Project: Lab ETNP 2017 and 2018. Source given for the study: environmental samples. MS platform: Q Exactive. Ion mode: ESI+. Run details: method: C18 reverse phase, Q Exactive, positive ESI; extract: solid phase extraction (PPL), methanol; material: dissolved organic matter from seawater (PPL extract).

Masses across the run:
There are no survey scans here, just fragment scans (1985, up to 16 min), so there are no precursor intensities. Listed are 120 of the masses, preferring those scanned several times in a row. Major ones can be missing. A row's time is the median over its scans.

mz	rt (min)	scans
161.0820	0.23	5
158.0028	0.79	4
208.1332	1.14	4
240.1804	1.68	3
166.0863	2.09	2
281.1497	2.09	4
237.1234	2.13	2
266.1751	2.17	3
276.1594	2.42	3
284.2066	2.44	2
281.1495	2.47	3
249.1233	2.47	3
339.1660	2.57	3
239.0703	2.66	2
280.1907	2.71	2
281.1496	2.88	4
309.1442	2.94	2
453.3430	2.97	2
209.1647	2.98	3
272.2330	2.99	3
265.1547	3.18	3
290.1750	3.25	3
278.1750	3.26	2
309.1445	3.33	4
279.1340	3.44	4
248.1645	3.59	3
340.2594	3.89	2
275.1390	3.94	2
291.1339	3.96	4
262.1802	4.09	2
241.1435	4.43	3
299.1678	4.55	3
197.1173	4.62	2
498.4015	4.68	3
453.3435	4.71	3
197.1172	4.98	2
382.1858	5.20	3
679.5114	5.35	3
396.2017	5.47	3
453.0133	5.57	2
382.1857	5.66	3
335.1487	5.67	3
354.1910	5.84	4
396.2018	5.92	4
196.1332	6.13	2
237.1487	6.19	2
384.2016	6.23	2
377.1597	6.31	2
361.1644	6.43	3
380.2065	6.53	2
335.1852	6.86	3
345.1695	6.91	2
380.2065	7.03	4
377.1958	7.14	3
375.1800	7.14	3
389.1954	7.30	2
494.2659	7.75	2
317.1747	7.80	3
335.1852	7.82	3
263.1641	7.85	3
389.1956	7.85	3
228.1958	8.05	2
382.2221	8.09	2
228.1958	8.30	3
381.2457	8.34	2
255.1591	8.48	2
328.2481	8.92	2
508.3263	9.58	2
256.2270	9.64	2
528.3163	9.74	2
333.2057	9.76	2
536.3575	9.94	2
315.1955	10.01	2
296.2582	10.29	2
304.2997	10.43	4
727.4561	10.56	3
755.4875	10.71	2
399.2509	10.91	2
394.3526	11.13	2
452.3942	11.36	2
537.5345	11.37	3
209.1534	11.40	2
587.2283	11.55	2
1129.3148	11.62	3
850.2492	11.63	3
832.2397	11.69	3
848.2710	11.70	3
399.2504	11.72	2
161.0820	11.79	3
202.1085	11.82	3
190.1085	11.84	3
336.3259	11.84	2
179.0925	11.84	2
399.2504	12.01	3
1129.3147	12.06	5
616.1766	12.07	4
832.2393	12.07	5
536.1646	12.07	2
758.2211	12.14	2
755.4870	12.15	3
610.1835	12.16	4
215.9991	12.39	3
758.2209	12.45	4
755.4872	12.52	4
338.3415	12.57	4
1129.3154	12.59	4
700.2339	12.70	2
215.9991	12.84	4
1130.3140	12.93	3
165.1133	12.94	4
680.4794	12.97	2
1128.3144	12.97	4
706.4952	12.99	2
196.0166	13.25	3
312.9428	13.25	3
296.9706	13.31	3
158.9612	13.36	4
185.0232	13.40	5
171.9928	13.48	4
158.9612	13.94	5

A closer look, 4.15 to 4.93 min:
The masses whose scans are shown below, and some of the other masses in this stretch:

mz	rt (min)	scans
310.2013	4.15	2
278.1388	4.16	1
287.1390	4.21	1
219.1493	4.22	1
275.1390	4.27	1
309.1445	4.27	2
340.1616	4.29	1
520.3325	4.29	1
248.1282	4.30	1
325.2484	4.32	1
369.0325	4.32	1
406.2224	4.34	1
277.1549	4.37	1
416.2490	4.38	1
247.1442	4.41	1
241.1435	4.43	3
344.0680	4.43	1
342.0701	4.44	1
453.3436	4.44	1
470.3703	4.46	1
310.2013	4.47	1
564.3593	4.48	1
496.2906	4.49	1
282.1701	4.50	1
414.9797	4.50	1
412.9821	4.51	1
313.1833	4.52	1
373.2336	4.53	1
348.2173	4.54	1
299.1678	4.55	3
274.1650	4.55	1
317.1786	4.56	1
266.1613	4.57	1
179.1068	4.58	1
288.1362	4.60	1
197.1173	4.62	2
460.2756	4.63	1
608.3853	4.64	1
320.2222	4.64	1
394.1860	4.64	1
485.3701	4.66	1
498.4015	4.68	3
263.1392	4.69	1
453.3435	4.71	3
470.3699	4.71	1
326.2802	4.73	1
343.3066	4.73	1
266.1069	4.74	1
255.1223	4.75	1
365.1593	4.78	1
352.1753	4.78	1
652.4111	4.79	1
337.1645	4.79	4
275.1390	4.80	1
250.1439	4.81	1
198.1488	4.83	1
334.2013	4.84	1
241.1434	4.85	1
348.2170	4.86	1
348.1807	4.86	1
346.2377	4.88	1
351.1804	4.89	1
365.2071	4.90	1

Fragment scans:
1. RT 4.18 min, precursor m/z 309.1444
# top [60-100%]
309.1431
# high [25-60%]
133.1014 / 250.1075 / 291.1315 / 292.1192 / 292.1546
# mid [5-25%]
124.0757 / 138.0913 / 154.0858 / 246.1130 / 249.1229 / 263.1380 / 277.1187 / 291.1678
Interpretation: Ion formula probably C15H21N2O5+. (p = 0.72).
Peaks: 309.1431 C15H21N2O5+ (precursor); 277.1187 C14H17N2O4+ loss of CH4O; 250.1075 C13H16NO4+ loss of C2H5NO; 249.1229 C13H17N2O3+ loss of C2H4O2; 246.1130 C14H16NO3+ loss of CH5NO2; 154.0858 C8H12NO2+; 138.0913 C8H12NO+; 133.1014 C10H13+; 124.0757 C7H10NO+

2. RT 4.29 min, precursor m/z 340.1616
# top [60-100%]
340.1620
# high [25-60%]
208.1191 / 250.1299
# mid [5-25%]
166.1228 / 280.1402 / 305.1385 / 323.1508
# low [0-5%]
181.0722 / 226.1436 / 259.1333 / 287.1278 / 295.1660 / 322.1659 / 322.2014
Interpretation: Precursor loses C2H4O2 to 280.1402, C5H8O4 to 208.1191. Fragments with one fitting formula: 166.1228 C10H16NO+.

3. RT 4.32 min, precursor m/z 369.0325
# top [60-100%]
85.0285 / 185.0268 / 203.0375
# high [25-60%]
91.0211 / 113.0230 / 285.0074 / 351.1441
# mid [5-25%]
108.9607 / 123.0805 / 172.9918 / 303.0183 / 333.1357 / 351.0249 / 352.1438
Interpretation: Ion formula probably C14H19Cl2O5S+. (p = 0.64).
Peaks: 303.0183 C13H13Cl2O4+; 285.0074 C13H11Cl2O3+; 203.0375 C8H11O4S+; 185.0268 C8H9O3S+; 172.9918 C8H7Cl2+; 123.0805 C8H11O+; 113.0230 C5H5O3+; 108.9607 C3H3Cl2+; 91.0211 C3H7OS+; 85.0285 C4H5O2+

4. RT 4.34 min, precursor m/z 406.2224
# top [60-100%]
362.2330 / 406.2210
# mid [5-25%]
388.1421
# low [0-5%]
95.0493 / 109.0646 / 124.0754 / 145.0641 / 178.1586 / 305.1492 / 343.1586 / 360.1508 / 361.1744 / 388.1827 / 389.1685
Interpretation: Ion formula probably C22H32NO6+. (p = 0.72).
Peaks: 406.2210 C22H32NO6+ (precursor); 362.2330 C21H32NO4+ loss of CO2

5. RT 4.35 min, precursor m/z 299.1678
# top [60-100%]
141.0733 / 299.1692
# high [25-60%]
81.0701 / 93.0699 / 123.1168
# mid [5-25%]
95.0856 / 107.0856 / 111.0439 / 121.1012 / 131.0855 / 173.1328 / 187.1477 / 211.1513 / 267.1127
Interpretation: Ion formula probably C16H27O3S+. This scan alone may not settle the call. (p = 0.71).
Peaks: 299.1692 C16H27O3S+ (precursor); 211.1513 C13H23S+ loss of C3H4O3; 187.1477 C14H19+; 173.1328 C13H17+; 141.0733 C8H13S+; 131.0855 C10H11+; 123.1168 C9H15+; 121.1012 C9H13+; 111.0439 C6H7O2+; 107.0856 C8H11+; 95.0856 C7H11+; 93.0699 C7H9+; 81.0701 C6H9+

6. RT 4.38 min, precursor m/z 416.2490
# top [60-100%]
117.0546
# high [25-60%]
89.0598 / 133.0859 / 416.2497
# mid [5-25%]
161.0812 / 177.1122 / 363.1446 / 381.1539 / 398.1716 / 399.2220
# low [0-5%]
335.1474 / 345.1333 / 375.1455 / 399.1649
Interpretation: Tentatively COC(=O)COCCOCCOCCOCCOCCOCCOCCO or a related isomer (C17H34O10, [M+NH4]+). (p = 0.52).
Peaks: 416.2497 C17H38NO10+ (precursor); 399.2220 C17H35O10+ loss of NH3; 177.1122 C8H17O4+; 161.0812 C7H13O4+; 133.0859 C6H13O3+; 117.0546 C5H9O3+; 89.0598 C4H9O2+
Ranked candidates for C17H34O10 [M+NH4]+: 0.38 COC(=O)COCCOCCOCCOCCOCCOCCOCCO; 0.62 none of these

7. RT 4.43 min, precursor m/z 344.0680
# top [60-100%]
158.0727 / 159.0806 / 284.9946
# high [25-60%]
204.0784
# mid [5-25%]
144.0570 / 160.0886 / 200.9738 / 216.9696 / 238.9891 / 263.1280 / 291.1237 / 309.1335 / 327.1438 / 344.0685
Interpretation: Reads as calcium adduct ion (CaC9H22NO8S+). (p = 0.66)

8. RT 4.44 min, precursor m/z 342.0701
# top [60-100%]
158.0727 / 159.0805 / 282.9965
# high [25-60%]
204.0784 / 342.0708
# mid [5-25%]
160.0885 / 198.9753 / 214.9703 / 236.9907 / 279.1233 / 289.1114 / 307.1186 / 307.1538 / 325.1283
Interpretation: Ion formula probably C15H21BrNO3+. (p = 0.65).
Peaks: 342.0708 C15H21BrNO3+ (precursor); 282.9965 C12H12BrO3+ loss of C3H9N; 236.9907 C11H10BrO+; 214.9703 C8H8BrO2+; 204.0784 C12H12O3+•; 198.9753 C8H8BrO+; 160.0885 C11H12O+•; 159.0805 C11H11O+; 158.0727 C11H10O+•

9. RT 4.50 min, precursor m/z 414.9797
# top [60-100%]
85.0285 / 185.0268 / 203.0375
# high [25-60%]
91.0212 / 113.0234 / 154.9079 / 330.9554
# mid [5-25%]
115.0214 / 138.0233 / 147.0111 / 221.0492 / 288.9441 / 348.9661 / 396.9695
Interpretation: Candidate ion formulas, none certain: C17H13Cl2O6S+ 0.13. Precursor loses H2O to 396.9695. Fragments with one fitting formula: 113.0234 C5H5O3+, 85.0285 C4H5O2+.

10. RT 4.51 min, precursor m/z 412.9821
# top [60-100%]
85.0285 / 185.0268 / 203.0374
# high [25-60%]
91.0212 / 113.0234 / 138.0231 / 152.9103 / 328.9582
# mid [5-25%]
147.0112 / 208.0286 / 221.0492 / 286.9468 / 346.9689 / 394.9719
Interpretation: Reads as metal adduct ion. (p = 0.55)

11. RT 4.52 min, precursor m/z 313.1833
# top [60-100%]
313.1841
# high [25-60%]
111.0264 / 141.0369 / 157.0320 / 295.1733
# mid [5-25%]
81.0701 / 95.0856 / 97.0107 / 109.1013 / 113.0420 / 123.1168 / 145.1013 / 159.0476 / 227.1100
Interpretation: Ion formula probably C17H29O3S+. (p = 0.85).
Peaks: 313.1841 C17H29O3S+ (precursor); 295.1733 C17H27O2S+ loss of H2O; 227.1100 C12H19O2S+ loss of C5H10O; 159.0476 C7H11O2S+; 157.0320 C7H9O2S+; 145.1013 C11H13+; 141.0369 C7H9OS+; 123.1168 C9H15+; 113.0420 C6H9S+; 111.0264 C6H7S+; 109.1013 C8H13+; 97.0107 C5H5S+; 95.0856 C7H11+; 81.0701 C6H9+

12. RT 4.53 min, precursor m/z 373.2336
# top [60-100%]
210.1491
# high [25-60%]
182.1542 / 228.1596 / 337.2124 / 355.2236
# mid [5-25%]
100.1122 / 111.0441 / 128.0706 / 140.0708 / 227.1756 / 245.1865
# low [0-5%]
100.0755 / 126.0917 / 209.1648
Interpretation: [M+H]+ of C18H32N2O6, probably O=C(O)CCCCC(=O)NCCCCCCNC(=O)CCCCC(=O)O. (p = 0.74).
Peaks: 355.2236 C18H31N2O5+ loss of H2O; 337.2124 C18H29N2O4+ loss of 2 H2O; 245.1865 C12H25N2O3+; 228.1596 C12H22NO3+; 227.1756 C12H23N2O2+; 210.1491 C12H20NO2+; 182.1542 C11H20NO+; 140.0708 C7H10NO2+; 128.0706 C6H10NO2+; 111.0441 C6H7O2+; 100.1122 C6H14N+; 100.0755 C5H10NO+
Ranked candidates for C18H32N2O6 [M+H]+: 0.74 O=C(O)CCCCC(=O)NCCCCCCNC(=O)CCCCC(=O)O; 0.26 none of these

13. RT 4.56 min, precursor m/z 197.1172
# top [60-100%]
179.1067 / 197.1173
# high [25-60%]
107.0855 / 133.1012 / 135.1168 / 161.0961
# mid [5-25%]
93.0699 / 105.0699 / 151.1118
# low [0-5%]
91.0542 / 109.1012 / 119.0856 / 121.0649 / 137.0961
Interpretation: Loliolide, C11H16O3, [M+H]+, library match (level 2). SMILES C12=CC(=O)OC1(C)CC(O)CC2(C)C A positional isomer or stereoisomer could give the same spectrum.
Peaks: 197.1173 C11H17O3+ (precursor); 179.1067 C11H15O2+ loss of H2O; 161.0961 C11H13O+ loss of 2 H2O; 151.1118 C10H15O+ loss of CH2O2; 137.0961 C9H13O+ loss of C2H4O2; 135.1168 C10H15+ loss of CH2O3; 133.1012 C10H13+ loss of CH2O2 + H2O; 121.0649 C8H9O+ loss of C3H8O2; 119.0856 C9H11+ loss of C2H6O3; 109.1012 C8H13+ loss of C3H4O3; 107.0855 C8H11+ loss of C3H6O3; 105.0699 C8H9+ loss of C3H8O3; 93.0699 C7H9+; 91.0542 C7H7+

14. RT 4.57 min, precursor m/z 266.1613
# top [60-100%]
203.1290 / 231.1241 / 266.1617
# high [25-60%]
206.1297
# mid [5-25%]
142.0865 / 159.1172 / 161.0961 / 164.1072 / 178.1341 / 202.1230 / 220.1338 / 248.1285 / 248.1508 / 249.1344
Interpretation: Ion C12H20N5O2+, likely [M+H]+ of C12H19N5O2; structure open. (p = 0.73).
Peaks: 266.1617 C12H20N5O2+ (precursor); 249.1344 C12H17N4O2+ loss of NH3; 248.1508 C12H18N5O+ loss of H2O; 231.1241 C12H15N4O+ loss of H2O + NH3; 206.1297 C11H16N3O+ loss of CH4N2O; 203.1290 C11H15N4+ loss of CH5NO2; 178.1341 C10H16N3+ loss of C2H4N2O2; 164.1072 C10H14NO+; 142.0865 C7H12NO2+

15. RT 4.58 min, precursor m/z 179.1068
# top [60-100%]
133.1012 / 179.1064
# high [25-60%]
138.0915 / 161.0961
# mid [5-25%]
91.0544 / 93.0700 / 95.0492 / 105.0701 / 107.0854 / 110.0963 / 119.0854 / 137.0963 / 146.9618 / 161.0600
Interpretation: Appears at about the same time as scan 13, and together they fit one molecule, C11H16O3, as [M+H]+ there and [M+H-H2O]+ here. The ion is then C11H15O2+.
Peaks: 179.1064 C11H15O2+ (precursor); 161.0961 C11H13O+ loss of H2O; 137.0963 C9H13O+ loss of C2H2O; 133.1012 C10H13+ loss of CH2O2; 119.0854 C9H11+ loss of C2H4O2; 107.0854 C8H11+ loss of C3H4O2; 105.0701 C8H9+ loss of C3H6O2; 95.0492 C6H7O+ loss of C5H8O; 93.0700 C7H9+ loss of C4H6O2; 91.0544 C7H7+ loss of C4H8O2
Ranked candidates: 0.19 Loliolide, CC1(C)CC(O)CC2(C)OC(=O)C=C12 as [M+H-H2O]+; 0.04 4a,7-dimethyl-6,8a-dihydro-5H-chromen-2-one, CC1=CC2OC(=O)C=CC2(C)CC1 as [M+H]+; 0.77 none of these

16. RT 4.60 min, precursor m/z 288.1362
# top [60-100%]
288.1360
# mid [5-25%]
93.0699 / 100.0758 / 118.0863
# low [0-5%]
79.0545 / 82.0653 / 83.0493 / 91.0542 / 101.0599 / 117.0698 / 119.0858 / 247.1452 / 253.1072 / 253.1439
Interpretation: Fragments with one fitting formula: 119.0858 C9H11+, 118.0863 C5H12NO2+, 117.0698 C9H9+, 101.0599 C5H9O2+, 100.0758 C5H10NO+, 93.0699 C7H9+, 91.0542 C7H7+, 83.0493 C5H7O+, 82.0653 C5H8N+, 79.0545 C6H7+.

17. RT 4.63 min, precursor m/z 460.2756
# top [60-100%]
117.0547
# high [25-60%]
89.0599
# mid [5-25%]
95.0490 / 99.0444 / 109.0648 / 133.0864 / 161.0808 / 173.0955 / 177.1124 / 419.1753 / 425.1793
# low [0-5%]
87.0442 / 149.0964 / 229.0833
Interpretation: [M+NH4]+ of C19H38O11, probably COC(=O)COCCOCCOCCOCCOCCOCCOCCOCCO. (p = 0.71).
Peaks: 177.1124 C8H17O4+; 173.0955 C12H13O+; 161.0808 C7H13O4+; 149.0964 C10H13O+; 133.0864 C6H13O3+; 117.0547 C5H9O3+; 109.0648 C7H9O+; 99.0444 C5H7O2+; 95.0490 C6H7O+; 89.0599 C4H9O2+; 87.0442 C4H7O2+
Ranked candidates for C19H38O11 [M+NH4]+: 0.71 COC(=O)COCCOCCOCCOCCOCCOCCOCCOCCO; 0.05 O=C(O)CCOCCOCCOCCOCCOCCOCCOCCOCCO; 0.24 none of these

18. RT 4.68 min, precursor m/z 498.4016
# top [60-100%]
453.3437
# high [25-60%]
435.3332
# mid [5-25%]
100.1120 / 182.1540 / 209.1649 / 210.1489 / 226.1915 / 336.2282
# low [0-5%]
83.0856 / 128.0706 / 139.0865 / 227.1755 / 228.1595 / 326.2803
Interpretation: Precursor loses C2H7N to 453.3437. Fragments with one fitting formula: 100.1120 C6H14N+.

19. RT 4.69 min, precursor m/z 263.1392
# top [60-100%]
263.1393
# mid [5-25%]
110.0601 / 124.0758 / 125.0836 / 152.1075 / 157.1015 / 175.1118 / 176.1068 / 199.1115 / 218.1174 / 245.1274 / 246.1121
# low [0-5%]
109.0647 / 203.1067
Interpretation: Ion formula probably C14H19N2O3+. (p = 0.55).
Peaks: 263.1393 C14H19N2O3+ (precursor); 246.1121 C14H16NO3+ loss of NH3; 218.1174 C13H16NO2+ loss of CH3NO; 203.1067 C13H15O2+ loss of CH4N2O; 176.1068 C11H14NO+ loss of C3H5NO2; 175.1118 C12H15O+ loss of C2H4N2O2; 157.1015 C12H13+; 152.1075 C9H14NO+; 124.0758 C7H10NO+; 110.0601 C6H8NO+; 109.0647 C7H9O+

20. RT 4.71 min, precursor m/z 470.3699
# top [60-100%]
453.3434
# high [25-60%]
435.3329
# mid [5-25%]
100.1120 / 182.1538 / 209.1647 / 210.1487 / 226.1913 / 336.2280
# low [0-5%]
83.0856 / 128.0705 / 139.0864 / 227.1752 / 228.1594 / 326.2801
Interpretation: Tentatively O=C1CCCCC(=O)NCCCCCCNC(=O)CCCCC(=O)NCCCCCCN1 (C24H44N4O4, [M+NH4]+). (p = 0.68).
Peaks: 453.3434 C24H45N4O4+ loss of NH3; 435.3329 C24H43N4O3+ loss of H2O + NH3; 226.1913 C12H24N3O+; 210.1487 C12H20NO2+; 209.1647 C12H21N2O+; 182.1538 C11H20NO+; 100.1120 C6H14N+
Ranked candidates for C24H44N4O4 [M+NH4]+: 0.68 O=C1CCCCC(=O)NCCCCCCNC(=O)CCCCC(=O)NCCCCCCN1; 0.32 none of these

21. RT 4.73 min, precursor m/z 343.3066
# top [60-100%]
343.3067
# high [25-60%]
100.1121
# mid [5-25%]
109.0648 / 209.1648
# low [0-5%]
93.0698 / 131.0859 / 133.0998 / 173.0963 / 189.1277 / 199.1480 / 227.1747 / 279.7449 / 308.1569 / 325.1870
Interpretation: Fragments with one fitting formula: 131.0859 C10H11+, 109.0648 C7H9O+, 100.1121 C6H14N+, 93.0698 C7H9+.

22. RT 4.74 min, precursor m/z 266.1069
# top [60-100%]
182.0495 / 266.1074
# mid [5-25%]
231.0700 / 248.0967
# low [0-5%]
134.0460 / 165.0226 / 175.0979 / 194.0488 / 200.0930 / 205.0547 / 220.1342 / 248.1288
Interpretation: [M+H]+ of C11H15N5OS, probably CSc1nc(NCC=C(C)CO)c2[nH]cnc2n1. (p = 0.80). Class: Imidazopyrimidines.
Peaks: 266.1074 C11H16N5OS+ (precursor); 248.0967 C11H14N5S+ loss of H2O; 231.0700 C11H11N4S+ loss of H2O + NH3; 182.0495 C6H8N5S+ loss of C5H8O
Ranked candidates for C11H15N5OS [M+H]+: 0.80 CSc1nc(NCC=C(C)CO)c2[nH]cnc2n1; 0.20 none of these

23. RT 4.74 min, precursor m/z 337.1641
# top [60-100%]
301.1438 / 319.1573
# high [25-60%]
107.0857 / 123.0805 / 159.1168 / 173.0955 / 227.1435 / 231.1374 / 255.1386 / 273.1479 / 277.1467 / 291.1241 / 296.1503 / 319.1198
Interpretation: Precursor loses 2 H2O to 301.1438, CH2O2 + H2O to 273.1479. Fragments with one fitting formula: 159.1168 C12H15+, 123.0805 C8H11O+, 107.0857 C8H11+.

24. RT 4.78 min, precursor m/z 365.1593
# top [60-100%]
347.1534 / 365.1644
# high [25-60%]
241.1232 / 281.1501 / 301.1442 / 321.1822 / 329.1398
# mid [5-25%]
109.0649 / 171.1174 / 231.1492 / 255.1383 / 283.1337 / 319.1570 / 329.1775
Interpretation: Ion C19H25O7+, likely [M+H]+ of C19H24O7; structure open. (p = 0.81).
Peaks: 301.1442 C18H21O4+ loss of CH2O2 + H2O; 283.1337 C18H19O3+; 255.1383 C17H19O2+; 241.1232 C16H17O2+; 171.1174 C13H15+; 109.0649 C7H9O+
Ranked candidates for C19H24O7 [M+H]+: 0.38 6alpha-hydroxyeurycomalactone, CC1=CC(=O)C(O)C2(C)C1C(O)C(=O)C1(C)C3C(=O)OC(C3C)C(O)C12; 0.19 CC1C2OC(=O)C1C1(C)C(=O)C=C3C4(C)OC4C(O)C(O)C3(C)C1C2O; 0.43 none of these

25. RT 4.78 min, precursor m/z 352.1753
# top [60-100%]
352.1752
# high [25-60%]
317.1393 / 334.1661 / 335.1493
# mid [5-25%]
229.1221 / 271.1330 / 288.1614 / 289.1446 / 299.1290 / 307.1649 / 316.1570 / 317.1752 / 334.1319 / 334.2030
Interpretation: Ion C18H26NO6+, likely [M+NH4]+ of C18H22O6; structure open.

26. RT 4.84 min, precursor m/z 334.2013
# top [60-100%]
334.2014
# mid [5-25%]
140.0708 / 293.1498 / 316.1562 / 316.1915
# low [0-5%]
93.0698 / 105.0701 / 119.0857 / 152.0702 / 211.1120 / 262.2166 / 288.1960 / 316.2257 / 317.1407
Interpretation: Composition C19H28NO4+; not identified further. (p = 0.98).
Peaks: 334.2014 C19H28NO4+ (precursor); 316.1915 C19H26NO3+ loss of H2O; 288.1960 C18H26NO2+ loss of CH2O2; 262.2166 C17H28NO+ loss of C2O3; 152.0702 C8H10NO2+; 140.0708 C7H10NO2+; 119.0857 C9H11+; 105.0701 C8H9+; 93.0698 C7H9+
Ranked candidates for C19H27NO4 [M+H]+: 0.23 Drotebanol, COc1ccc2c(c1OC)C13CCN(C)C(C2)C1(O)CCC(O)C3; 0.05 CC12CCC3C(CC(N=O)C4(O)CC(=O)CCC34C)C1CCC2=O; 0.04 Methiosetin, CC(O)C1C(=O)C(=C(O)C2C(C)C=CC3CCCCC32)C(=O)N1C; 0.68 none of these

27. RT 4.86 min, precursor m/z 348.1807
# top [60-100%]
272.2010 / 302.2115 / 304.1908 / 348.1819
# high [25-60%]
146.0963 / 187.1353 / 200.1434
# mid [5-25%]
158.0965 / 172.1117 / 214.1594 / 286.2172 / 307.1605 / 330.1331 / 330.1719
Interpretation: Ion formula probably C19H26NO5+. (p = 0.71).
Peaks: 348.1819 C19H26NO5+ (precursor); 304.1908 C18H26NO3+ loss of CO2; 214.1594 C15H20N+; 200.1434 C14H18N+; 187.1353 C13H17N+•; 172.1117 C12H14N+; 158.0965 C11H12N+; 146.0963 C10H12N+

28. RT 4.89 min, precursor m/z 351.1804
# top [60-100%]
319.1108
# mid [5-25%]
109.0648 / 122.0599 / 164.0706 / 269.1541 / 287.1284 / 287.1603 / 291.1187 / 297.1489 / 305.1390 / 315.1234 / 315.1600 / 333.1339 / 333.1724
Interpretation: Composition C19H27O6+; not identified further. This scan alone may not settle the call. Much of the strong signal is not assigned to this ion.

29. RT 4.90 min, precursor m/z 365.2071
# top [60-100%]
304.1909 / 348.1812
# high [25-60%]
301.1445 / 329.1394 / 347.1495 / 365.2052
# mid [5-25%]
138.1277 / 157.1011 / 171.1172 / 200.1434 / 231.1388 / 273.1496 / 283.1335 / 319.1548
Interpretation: Composition C19H29N2O5+; not identified further. This scan alone may not settle the call. (p = 0.96).
Peaks: 365.2052 C19H29N2O5+ (precursor); 348.1812 C19H26NO5+ loss of NH3; 319.1548 C18H23O5+ loss of CH6N2; 304.1909 C18H26NO3+ loss of CH3NO2; 283.1335 C18H19O3+; 231.1388 C15H19O2+; 200.1434 C14H18N+; 171.1172 C13H15+; 157.1011 C12H13+; 138.1277 C9H16N+

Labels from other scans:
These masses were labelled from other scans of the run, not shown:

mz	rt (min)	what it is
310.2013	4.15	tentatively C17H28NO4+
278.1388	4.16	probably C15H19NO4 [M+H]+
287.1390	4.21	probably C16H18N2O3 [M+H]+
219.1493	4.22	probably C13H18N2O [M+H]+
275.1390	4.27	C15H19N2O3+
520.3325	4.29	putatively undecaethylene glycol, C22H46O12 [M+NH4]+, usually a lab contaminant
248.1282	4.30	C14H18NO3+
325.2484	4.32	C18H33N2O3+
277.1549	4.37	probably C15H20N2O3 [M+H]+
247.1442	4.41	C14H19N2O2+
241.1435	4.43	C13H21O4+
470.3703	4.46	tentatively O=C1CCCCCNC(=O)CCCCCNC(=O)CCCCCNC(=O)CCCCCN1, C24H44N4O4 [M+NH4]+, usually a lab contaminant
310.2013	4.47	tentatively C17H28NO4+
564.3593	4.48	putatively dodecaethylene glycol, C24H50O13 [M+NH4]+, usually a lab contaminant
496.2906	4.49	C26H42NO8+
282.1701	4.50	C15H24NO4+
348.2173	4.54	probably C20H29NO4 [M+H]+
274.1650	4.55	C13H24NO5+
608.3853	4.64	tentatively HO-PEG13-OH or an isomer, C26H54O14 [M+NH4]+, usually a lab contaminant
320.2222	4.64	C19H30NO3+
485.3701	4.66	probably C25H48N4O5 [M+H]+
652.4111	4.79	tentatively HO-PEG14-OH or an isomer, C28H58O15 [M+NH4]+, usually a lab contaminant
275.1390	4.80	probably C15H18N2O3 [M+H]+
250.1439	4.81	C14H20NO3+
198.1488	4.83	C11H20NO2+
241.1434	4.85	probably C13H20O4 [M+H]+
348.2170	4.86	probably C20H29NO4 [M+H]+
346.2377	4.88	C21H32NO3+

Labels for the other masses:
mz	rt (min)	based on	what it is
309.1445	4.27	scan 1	tentatively C15H21N2O5+
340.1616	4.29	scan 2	not assigned
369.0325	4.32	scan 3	tentatively C14H19Cl2O5S+
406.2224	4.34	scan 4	tentatively C22H32NO6+
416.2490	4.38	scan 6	tentatively COC(=O)COCCOCCOCCOCCOCCOCCOCCO or an isomer, C17H34O10 [M+NH4]+, usually a lab contaminant
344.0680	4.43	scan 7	probably a calcium adduct ion
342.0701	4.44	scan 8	tentatively C15H21BrNO3+
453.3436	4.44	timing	probably [M+H]+ of the molecule that gives 470.3703 (tentatively O=C1CCCCCNC(=O)CCCCCNC(=O)CCCCCNC(=O)CCCCCN1), usually a lab contaminant
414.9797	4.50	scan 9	not assigned
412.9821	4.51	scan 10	probably a metal adduct ion
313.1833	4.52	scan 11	tentatively C17H29O3S+
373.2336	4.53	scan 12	likely O=C(O)CCCCC(=O)NCCCCCCNC(=O)CCCCC(=O)O, C18H32N2O6 [M+H]+, usually a lab contaminant
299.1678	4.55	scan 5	tentatively C16H27O3S+
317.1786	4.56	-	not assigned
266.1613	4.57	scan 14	probably C12H19N5O2 [M+H]+
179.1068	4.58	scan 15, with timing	probably [M+H-H2O]+ of the molecule that gives 197.1173 (putatively Loliolide)
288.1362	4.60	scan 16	not assigned
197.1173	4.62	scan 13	putatively Loliolide, C11H16O3 [M+H]+
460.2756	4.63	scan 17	likely COC(=O)COCCOCCOCCOCCOCCOCCOCCOCCO, C19H38O11 [M+NH4]+, usually a lab contaminant
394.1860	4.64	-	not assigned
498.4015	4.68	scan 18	not assigned
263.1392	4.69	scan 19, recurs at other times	tentatively C14H19N2O3+ (perhaps background, or a peak's tail)
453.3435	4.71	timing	probably [M+H]+ of the molecule that gives 470.3699 (tentatively O=C1CCCCC(=O)NCCCCCCNC(=O)CCCCC(=O)NCCCCCCN1), usually a lab contaminant
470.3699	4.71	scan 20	tentatively O=C1CCCCC(=O)NCCCCCCNC(=O)CCCCC(=O)NCCCCCCN1, C24H44N4O4 [M+NH4]+, usually a lab contaminant
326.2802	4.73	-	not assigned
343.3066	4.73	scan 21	not assigned
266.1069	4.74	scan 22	likely CSc1nc(NCC=C(C)CO)c2[nH]cnc2n1, C11H15N5OS [M+H]+
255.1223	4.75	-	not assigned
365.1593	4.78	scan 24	probably C19H24O7 [M+H]+
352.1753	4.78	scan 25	probably C18H22O6 [M+NH4]+
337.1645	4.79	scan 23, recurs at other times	not assigned (perhaps background, or a peak's tail)
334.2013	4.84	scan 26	C19H28NO4+
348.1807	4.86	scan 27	tentatively C19H26NO5+
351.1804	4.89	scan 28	probably C19H27O6+ (the spectrum may be mixed)
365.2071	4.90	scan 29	probably C19H29N2O5+

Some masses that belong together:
- At 4.46 min, 2 masses probably come from one molecule, tentatively O=C1CCCCCNC(=O)CCCCCNC(=O)CCCCCNC(=O)CCCCCN1 (C24H44N4O4), usually a lab contaminant: 470.3703 [M+NH4]+ and 453.3436 [M+H]+.
- At 4.62 min, 2 masses probably come from one molecule, putatively Loliolide (C11H16O3): 197.1173 [M+H]+ and 179.1068 [M+H-H2O]+.
- At 4.71 min, 2 masses probably come from one molecule, tentatively O=C1CCCCC(=O)NCCCCCCNC(=O)CCCCC(=O)NCCCCCCN1 (C24H44N4O4), usually a lab contaminant: 470.3699 [M+NH4]+ and 453.3435 [M+H]+.